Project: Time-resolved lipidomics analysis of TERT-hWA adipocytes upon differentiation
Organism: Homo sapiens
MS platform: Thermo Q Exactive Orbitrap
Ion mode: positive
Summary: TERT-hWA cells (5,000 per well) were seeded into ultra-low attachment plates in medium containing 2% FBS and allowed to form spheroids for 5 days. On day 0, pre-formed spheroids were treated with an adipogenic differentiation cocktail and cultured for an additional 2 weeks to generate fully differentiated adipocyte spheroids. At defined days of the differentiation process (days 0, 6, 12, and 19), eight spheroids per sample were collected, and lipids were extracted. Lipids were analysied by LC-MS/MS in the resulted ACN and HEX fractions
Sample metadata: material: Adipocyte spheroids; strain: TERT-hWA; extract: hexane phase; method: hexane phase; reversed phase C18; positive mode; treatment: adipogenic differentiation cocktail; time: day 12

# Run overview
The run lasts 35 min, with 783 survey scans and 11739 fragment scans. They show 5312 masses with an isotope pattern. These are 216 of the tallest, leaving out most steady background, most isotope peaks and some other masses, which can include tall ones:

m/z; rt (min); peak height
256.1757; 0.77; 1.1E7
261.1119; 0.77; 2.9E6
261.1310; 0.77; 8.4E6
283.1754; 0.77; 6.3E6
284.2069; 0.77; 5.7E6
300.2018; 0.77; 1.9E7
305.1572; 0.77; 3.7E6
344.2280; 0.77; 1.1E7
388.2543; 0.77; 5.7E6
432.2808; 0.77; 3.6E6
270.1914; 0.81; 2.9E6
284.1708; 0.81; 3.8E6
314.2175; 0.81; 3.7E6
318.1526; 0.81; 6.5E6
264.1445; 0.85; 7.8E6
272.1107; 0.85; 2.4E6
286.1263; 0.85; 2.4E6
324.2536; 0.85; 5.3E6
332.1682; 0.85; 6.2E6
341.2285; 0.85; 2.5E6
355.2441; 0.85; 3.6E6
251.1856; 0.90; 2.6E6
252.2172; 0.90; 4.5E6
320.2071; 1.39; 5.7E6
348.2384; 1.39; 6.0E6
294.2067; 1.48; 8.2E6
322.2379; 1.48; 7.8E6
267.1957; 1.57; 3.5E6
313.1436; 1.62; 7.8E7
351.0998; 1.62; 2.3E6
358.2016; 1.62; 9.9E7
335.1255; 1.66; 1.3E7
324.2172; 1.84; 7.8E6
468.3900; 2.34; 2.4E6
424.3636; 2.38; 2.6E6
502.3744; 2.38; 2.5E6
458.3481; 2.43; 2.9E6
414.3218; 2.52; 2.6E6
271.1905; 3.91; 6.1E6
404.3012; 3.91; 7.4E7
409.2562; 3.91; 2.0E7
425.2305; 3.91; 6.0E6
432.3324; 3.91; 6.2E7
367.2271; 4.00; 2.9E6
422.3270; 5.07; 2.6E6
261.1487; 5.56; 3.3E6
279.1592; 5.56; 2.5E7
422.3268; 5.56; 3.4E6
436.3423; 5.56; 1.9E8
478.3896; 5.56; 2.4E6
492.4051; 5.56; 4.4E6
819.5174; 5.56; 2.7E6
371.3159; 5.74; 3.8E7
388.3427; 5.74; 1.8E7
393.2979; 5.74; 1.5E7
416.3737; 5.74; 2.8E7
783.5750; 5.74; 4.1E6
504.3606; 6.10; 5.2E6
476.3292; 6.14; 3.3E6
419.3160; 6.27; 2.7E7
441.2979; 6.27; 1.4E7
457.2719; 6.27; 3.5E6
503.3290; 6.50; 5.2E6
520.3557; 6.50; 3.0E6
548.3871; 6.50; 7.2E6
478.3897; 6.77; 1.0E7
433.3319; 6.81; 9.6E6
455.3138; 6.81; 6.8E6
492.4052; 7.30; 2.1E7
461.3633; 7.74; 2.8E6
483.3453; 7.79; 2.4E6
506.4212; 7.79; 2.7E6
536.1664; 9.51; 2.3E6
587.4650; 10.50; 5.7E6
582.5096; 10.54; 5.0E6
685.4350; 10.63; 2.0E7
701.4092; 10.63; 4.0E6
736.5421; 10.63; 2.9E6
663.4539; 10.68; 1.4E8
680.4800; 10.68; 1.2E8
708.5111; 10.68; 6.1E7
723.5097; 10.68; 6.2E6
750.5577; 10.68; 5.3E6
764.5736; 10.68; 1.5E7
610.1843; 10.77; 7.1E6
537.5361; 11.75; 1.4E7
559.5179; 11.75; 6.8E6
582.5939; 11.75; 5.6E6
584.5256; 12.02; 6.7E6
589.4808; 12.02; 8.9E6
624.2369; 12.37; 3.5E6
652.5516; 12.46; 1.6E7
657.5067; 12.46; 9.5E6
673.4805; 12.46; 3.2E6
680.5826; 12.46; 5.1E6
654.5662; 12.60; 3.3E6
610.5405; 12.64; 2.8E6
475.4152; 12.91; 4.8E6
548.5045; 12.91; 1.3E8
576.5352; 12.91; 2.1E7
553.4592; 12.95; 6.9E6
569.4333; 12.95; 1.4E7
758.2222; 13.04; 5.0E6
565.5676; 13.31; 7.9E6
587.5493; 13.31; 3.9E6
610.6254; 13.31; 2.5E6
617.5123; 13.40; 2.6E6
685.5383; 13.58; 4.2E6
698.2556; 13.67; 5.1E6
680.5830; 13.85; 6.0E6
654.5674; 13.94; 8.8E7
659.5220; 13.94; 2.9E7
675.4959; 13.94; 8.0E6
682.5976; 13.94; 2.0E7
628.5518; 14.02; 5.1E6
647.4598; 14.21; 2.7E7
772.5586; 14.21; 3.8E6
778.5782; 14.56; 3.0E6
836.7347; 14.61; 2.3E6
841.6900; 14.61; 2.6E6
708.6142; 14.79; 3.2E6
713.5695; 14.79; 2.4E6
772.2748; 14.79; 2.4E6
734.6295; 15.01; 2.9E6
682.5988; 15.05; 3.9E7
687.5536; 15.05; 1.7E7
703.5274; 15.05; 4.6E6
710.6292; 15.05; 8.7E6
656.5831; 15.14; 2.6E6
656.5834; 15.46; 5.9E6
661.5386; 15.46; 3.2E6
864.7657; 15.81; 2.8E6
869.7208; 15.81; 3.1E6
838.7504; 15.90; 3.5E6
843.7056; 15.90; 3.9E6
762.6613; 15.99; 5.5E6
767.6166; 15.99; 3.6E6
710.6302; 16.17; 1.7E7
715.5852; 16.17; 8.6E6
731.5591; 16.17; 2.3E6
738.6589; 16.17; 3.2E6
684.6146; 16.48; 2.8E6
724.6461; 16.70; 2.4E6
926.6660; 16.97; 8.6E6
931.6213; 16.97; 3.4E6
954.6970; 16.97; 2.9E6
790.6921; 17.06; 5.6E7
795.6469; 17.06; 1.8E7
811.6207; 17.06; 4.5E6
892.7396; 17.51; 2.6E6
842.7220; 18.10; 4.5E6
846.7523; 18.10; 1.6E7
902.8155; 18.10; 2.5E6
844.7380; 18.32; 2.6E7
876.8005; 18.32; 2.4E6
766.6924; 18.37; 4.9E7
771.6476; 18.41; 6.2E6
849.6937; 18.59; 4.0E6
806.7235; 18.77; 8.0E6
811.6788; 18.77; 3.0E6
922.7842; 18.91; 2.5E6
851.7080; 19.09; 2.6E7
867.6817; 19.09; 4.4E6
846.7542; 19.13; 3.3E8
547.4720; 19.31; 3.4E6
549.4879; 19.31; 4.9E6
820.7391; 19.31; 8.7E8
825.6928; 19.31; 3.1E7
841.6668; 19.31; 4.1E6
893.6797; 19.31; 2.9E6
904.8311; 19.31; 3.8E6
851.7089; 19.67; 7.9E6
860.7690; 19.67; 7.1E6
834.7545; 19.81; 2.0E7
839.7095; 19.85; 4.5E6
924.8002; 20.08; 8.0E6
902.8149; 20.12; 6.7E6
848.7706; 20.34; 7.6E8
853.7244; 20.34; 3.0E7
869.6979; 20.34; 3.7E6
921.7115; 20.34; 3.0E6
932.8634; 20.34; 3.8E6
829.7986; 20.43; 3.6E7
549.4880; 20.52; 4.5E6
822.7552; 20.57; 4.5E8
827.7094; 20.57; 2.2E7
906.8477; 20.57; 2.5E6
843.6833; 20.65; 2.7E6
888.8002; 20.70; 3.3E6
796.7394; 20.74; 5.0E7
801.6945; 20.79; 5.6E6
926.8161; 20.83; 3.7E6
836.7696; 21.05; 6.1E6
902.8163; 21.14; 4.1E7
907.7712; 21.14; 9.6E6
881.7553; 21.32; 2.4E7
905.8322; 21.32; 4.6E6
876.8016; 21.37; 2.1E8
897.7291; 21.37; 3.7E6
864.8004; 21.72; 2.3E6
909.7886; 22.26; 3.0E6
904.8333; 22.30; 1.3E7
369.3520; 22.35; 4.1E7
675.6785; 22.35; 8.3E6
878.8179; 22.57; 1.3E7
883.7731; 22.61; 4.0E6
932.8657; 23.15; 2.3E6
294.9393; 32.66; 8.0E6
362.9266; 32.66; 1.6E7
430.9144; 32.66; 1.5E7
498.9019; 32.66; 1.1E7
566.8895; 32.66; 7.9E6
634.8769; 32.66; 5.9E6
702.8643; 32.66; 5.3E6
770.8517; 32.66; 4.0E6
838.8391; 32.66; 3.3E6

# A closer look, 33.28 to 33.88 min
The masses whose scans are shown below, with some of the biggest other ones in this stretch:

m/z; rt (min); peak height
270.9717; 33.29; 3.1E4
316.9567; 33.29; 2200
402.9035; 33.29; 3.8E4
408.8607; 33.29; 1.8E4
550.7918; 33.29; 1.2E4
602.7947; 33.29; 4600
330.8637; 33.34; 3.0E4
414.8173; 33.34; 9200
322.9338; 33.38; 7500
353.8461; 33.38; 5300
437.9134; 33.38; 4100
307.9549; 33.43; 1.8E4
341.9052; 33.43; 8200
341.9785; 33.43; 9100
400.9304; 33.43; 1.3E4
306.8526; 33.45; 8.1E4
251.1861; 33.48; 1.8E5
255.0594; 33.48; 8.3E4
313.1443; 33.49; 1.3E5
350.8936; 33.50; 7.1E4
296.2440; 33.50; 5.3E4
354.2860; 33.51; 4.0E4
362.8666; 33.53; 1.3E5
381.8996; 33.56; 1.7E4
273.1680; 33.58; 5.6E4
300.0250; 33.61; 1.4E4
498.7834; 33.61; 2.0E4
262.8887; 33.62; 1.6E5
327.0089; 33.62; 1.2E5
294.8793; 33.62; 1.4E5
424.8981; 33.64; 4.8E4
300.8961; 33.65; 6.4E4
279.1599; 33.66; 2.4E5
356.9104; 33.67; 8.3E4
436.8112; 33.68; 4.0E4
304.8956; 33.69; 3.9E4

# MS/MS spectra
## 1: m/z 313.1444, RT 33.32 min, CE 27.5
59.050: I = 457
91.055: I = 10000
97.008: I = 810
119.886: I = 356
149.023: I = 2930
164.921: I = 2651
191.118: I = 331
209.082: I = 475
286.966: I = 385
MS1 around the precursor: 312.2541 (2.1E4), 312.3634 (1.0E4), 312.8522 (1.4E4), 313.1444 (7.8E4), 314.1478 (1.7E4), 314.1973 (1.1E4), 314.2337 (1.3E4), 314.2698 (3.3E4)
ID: [M+H]+ of C19H20O4: Benzyl butyl phthalate, CCCCOC(=O)c1ccccc1C(=O)OCc1ccccc1, or an isomer much like it. Class: Benzene and substituted derivatives.
Annotated peaks:
- m/z 59.050 C3H7O+
- m/z 91.055 C7H7+
- m/z 149.023 C8H5O3+
- m/z 209.082 C11H13O4+

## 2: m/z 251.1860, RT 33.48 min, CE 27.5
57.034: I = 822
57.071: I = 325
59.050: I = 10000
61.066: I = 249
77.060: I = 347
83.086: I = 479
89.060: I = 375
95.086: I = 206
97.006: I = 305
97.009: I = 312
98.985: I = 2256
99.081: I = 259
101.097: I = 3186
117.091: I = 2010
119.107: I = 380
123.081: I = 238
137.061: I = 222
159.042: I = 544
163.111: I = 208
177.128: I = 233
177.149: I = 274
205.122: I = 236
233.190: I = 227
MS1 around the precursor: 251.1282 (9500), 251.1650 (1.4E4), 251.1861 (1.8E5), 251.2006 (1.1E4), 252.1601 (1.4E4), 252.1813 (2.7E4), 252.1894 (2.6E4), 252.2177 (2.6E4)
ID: Ion C12H27O5+, likely [M+H]+ of C12H26O5; structure open. Class: Organooxygen compounds.
Chance of each structure for C12H26O5 [M+H]+:
- Tetrapropylene glycol, CC(O)COC(C)COC(C)COC(C)CO 0.31
- 1-[2-[2-(2-hydroxypropoxy)propoxy]propoxy]propan-2-ol, CC(O)COCC(C)OCC(C)OCC(C)O 0.06
- 3-[3-[3-(3-hydroxypropoxy)propoxy]propoxy]propan-1-ol, OCCCOCCCOCCCOCCCO 0.05
- CC(O)COC(C)COCC(C)OCC(C)O 0.03
- other 0.55
Annotated peaks:
- m/z 57.034 C3H5O+
- m/z 59.050 C3H7O+
- m/z 83.086 C6H11+
- m/z 101.097 C6H13O+
- m/z 117.091 C6H13O2+

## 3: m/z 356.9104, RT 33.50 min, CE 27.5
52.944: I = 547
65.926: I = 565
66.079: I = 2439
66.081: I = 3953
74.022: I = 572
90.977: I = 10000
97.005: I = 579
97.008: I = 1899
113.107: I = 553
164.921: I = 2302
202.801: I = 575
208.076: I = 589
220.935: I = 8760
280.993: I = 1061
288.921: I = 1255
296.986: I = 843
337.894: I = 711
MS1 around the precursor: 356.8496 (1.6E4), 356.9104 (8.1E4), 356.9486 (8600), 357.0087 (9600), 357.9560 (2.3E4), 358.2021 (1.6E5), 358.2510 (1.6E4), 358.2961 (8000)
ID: Likely inorganic or metal-containing ion.

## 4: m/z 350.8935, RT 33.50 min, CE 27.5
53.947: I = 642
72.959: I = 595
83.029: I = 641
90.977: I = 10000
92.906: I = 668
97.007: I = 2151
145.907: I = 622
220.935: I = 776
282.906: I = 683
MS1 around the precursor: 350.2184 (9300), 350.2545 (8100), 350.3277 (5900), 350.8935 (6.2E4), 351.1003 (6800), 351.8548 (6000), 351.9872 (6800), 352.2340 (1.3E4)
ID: Likely inorganic or metal-containing ion.

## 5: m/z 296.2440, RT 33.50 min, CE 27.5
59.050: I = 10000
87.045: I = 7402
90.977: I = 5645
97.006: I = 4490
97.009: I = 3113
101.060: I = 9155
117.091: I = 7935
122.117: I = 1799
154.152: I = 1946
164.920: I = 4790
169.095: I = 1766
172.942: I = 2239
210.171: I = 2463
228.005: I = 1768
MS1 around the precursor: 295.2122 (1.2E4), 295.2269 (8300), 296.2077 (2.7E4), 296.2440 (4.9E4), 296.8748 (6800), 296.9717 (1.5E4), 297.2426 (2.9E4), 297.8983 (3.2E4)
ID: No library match. Formula: undetermined. By mass alone: 87.045 C4H7O2+, 59.050 C3H7O+. The spectrum may be mixed.

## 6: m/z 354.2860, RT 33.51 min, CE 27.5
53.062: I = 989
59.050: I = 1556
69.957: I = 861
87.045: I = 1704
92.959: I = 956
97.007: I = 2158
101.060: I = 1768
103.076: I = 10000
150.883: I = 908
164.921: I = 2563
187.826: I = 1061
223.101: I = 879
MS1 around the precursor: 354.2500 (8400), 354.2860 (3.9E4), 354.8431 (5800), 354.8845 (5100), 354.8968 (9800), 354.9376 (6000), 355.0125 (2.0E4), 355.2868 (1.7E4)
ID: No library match. Formula: undetermined. By mass alone: 103.076 C5H11O2+, 101.060 C5H9O2+, 87.045 C4H7O2+, 59.050 C3H7O+.

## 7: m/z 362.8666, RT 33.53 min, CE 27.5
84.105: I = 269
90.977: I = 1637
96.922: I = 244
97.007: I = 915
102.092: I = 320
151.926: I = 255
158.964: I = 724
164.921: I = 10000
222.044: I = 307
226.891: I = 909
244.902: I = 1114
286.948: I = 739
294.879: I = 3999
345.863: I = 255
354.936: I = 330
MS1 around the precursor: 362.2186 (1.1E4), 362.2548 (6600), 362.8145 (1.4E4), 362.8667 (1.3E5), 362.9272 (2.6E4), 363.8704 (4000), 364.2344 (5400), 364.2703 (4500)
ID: Likely inorganic or metal-containing ion.

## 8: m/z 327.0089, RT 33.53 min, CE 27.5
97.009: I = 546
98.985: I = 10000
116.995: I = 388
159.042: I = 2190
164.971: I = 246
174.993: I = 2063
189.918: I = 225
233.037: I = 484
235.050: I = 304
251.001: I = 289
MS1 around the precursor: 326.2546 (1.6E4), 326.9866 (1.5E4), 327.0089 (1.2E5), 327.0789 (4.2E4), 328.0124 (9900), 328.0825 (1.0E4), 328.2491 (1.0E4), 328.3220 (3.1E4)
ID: Ion formula probably C9H19Cl3O4P+.

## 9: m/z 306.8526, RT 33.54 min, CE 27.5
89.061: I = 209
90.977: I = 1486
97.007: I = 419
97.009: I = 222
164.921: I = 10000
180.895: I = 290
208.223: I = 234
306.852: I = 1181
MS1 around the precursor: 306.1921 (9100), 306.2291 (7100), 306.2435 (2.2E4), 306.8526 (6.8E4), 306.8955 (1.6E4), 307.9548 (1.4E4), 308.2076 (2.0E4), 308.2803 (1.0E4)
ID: Likely inorganic or metal-containing ion.

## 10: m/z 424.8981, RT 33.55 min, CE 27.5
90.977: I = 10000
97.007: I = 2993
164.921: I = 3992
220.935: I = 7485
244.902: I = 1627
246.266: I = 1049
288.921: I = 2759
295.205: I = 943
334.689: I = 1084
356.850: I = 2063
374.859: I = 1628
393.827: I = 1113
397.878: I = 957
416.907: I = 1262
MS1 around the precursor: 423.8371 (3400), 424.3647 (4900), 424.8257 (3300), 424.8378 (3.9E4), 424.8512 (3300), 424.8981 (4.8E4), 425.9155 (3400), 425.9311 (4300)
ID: Likely inorganic or metal-containing ion. A better scan would help confirm this. The spectrum may be mixed.

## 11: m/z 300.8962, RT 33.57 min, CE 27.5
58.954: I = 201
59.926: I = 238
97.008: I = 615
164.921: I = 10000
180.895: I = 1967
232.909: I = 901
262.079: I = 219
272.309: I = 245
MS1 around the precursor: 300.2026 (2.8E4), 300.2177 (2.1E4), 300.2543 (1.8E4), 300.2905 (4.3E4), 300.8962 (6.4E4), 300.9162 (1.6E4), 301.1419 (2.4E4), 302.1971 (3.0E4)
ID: Likely inorganic or metal-containing ion. The spectrum may be mixed.

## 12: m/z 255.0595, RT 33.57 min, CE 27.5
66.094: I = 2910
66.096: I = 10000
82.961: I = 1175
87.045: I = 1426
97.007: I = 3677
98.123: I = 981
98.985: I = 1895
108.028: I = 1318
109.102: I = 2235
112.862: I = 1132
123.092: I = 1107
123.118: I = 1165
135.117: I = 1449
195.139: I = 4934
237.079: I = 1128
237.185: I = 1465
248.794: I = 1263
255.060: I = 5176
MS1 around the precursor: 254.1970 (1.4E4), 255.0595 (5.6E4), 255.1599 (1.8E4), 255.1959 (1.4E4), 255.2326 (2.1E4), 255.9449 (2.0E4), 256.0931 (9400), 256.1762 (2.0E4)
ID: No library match. Formula: undetermined. By mass alone: 87.045 C4H7O2+. The spectrum may be mixed.

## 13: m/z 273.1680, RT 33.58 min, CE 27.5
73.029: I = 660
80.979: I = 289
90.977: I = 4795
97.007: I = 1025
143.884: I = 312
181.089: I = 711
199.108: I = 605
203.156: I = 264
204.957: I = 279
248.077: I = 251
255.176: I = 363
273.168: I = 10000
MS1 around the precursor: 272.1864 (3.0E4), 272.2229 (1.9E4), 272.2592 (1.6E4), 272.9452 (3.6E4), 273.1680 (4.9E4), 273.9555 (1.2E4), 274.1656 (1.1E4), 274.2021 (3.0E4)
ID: Composition C12H26NaO5+; not identified further. This ion alone may not settle the call. The spectrum may be mixed.

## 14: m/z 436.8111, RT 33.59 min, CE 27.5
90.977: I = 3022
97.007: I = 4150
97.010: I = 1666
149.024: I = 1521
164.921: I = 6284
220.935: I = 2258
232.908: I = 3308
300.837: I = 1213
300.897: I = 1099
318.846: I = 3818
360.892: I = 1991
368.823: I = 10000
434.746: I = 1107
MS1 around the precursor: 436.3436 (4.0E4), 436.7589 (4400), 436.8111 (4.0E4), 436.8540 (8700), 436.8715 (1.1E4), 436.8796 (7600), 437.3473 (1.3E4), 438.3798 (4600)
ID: Likely inorganic or metal-containing ion. The spectrum may be mixed.

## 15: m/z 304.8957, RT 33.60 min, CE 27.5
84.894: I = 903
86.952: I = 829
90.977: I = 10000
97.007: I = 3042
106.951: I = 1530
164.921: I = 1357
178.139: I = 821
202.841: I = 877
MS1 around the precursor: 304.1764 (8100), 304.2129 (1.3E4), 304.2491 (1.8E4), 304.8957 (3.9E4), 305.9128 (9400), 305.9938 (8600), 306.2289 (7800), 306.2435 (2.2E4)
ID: Likely inorganic or metal-containing ion. A better scan would help confirm this.

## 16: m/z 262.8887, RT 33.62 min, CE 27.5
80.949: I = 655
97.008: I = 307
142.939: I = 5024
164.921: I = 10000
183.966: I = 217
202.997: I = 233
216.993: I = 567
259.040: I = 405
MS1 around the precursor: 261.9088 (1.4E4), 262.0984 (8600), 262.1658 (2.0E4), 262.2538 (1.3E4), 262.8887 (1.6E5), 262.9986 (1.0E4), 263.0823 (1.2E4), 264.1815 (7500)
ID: Likely inorganic or metal-containing ion.

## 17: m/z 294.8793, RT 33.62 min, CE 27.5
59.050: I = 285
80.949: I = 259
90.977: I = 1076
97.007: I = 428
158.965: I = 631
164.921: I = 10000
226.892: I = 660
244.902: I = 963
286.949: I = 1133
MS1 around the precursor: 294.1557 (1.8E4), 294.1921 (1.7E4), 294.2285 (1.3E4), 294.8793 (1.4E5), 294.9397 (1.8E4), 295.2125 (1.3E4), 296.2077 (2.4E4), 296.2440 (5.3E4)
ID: Likely inorganic or metal-containing ion.

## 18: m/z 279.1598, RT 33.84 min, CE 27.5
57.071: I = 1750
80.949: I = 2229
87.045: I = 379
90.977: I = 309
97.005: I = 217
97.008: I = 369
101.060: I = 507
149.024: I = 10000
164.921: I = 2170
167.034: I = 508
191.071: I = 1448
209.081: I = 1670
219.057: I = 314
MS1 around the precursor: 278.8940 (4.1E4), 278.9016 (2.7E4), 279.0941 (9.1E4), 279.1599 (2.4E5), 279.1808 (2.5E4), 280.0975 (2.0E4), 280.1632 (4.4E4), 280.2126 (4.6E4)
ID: Tentatively Dibutyl phthalate, CCCCOC(=O)c1ccccc1C(=O)OCCCC or a related isomer (C16H22O4, [M+H]+). Class: Benzene and substituted derivatives. The spectrum may be mixed.
Annotated peaks:
- m/z 57.071 C4H9+
- m/z 101.060 C5H9O2+
- m/z 149.024 C8H5O3+
- m/z 167.034 C8H7O4+
- m/z 191.071 C11H11O3+ (loss of C5H12O)
- m/z 209.081 C11H13O4+ (loss of C5H10)

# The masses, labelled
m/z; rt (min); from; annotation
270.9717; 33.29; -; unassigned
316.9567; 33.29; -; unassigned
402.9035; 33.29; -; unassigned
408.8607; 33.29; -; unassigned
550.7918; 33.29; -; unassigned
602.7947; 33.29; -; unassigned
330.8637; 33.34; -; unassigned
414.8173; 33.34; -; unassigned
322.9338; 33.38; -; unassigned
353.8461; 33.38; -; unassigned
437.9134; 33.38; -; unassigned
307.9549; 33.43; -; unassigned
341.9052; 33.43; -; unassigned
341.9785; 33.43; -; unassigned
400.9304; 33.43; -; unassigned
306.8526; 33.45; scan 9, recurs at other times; probably an inorganic or metal-containing ion (perhaps background, or a peak's tail)
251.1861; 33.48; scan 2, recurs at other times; probably C12H26O5 [M+H]+ (perhaps background, or a peak's tail)
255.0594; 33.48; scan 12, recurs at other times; unassigned (perhaps background, or a peak's tail)
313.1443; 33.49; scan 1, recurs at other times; Benzyl butyl phthalate or an isomer, C19H20O4 [M+H]+, usually a lab contaminant (perhaps background, or a peak's tail)
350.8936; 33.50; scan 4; probably an inorganic or metal-containing ion
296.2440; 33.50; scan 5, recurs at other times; unassigned (perhaps background, or a peak's tail)
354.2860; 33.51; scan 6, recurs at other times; unassigned (perhaps background, or a peak's tail)
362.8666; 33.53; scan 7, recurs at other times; probably an inorganic or metal-containing ion (perhaps background, or a peak's tail)
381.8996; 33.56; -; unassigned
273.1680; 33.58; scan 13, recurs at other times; probably C12H26NaO5+ (the spectrum may be mixed) (perhaps background, or a peak's tail)
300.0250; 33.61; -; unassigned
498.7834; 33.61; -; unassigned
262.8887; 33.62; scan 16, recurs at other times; probably an inorganic or metal-containing ion (perhaps background, or a peak's tail)
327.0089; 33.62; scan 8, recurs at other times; tentatively C9H19Cl3O4P+ (perhaps background, or a peak's tail)
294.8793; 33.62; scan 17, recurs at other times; probably an inorganic or metal-containing ion (perhaps background, or a peak's tail)
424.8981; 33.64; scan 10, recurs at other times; probably an inorganic or metal-containing ion (perhaps background, or a peak's tail)
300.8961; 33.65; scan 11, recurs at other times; probably an inorganic or metal-containing ion (perhaps background, or a peak's tail)
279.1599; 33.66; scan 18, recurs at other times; tentatively Dibutyl phthalate or an isomer, C16H22O4 [M+H]+ (the spectrum may be mixed), usually a lab contaminant (perhaps background, or a peak's tail)
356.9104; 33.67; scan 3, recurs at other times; probably an inorganic or metal-containing ion (perhaps background, or a peak's tail)
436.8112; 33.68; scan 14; probably an inorganic or metal-containing ion
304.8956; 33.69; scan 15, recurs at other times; probably an inorganic or metal-containing ion (perhaps background, or a peak's tail)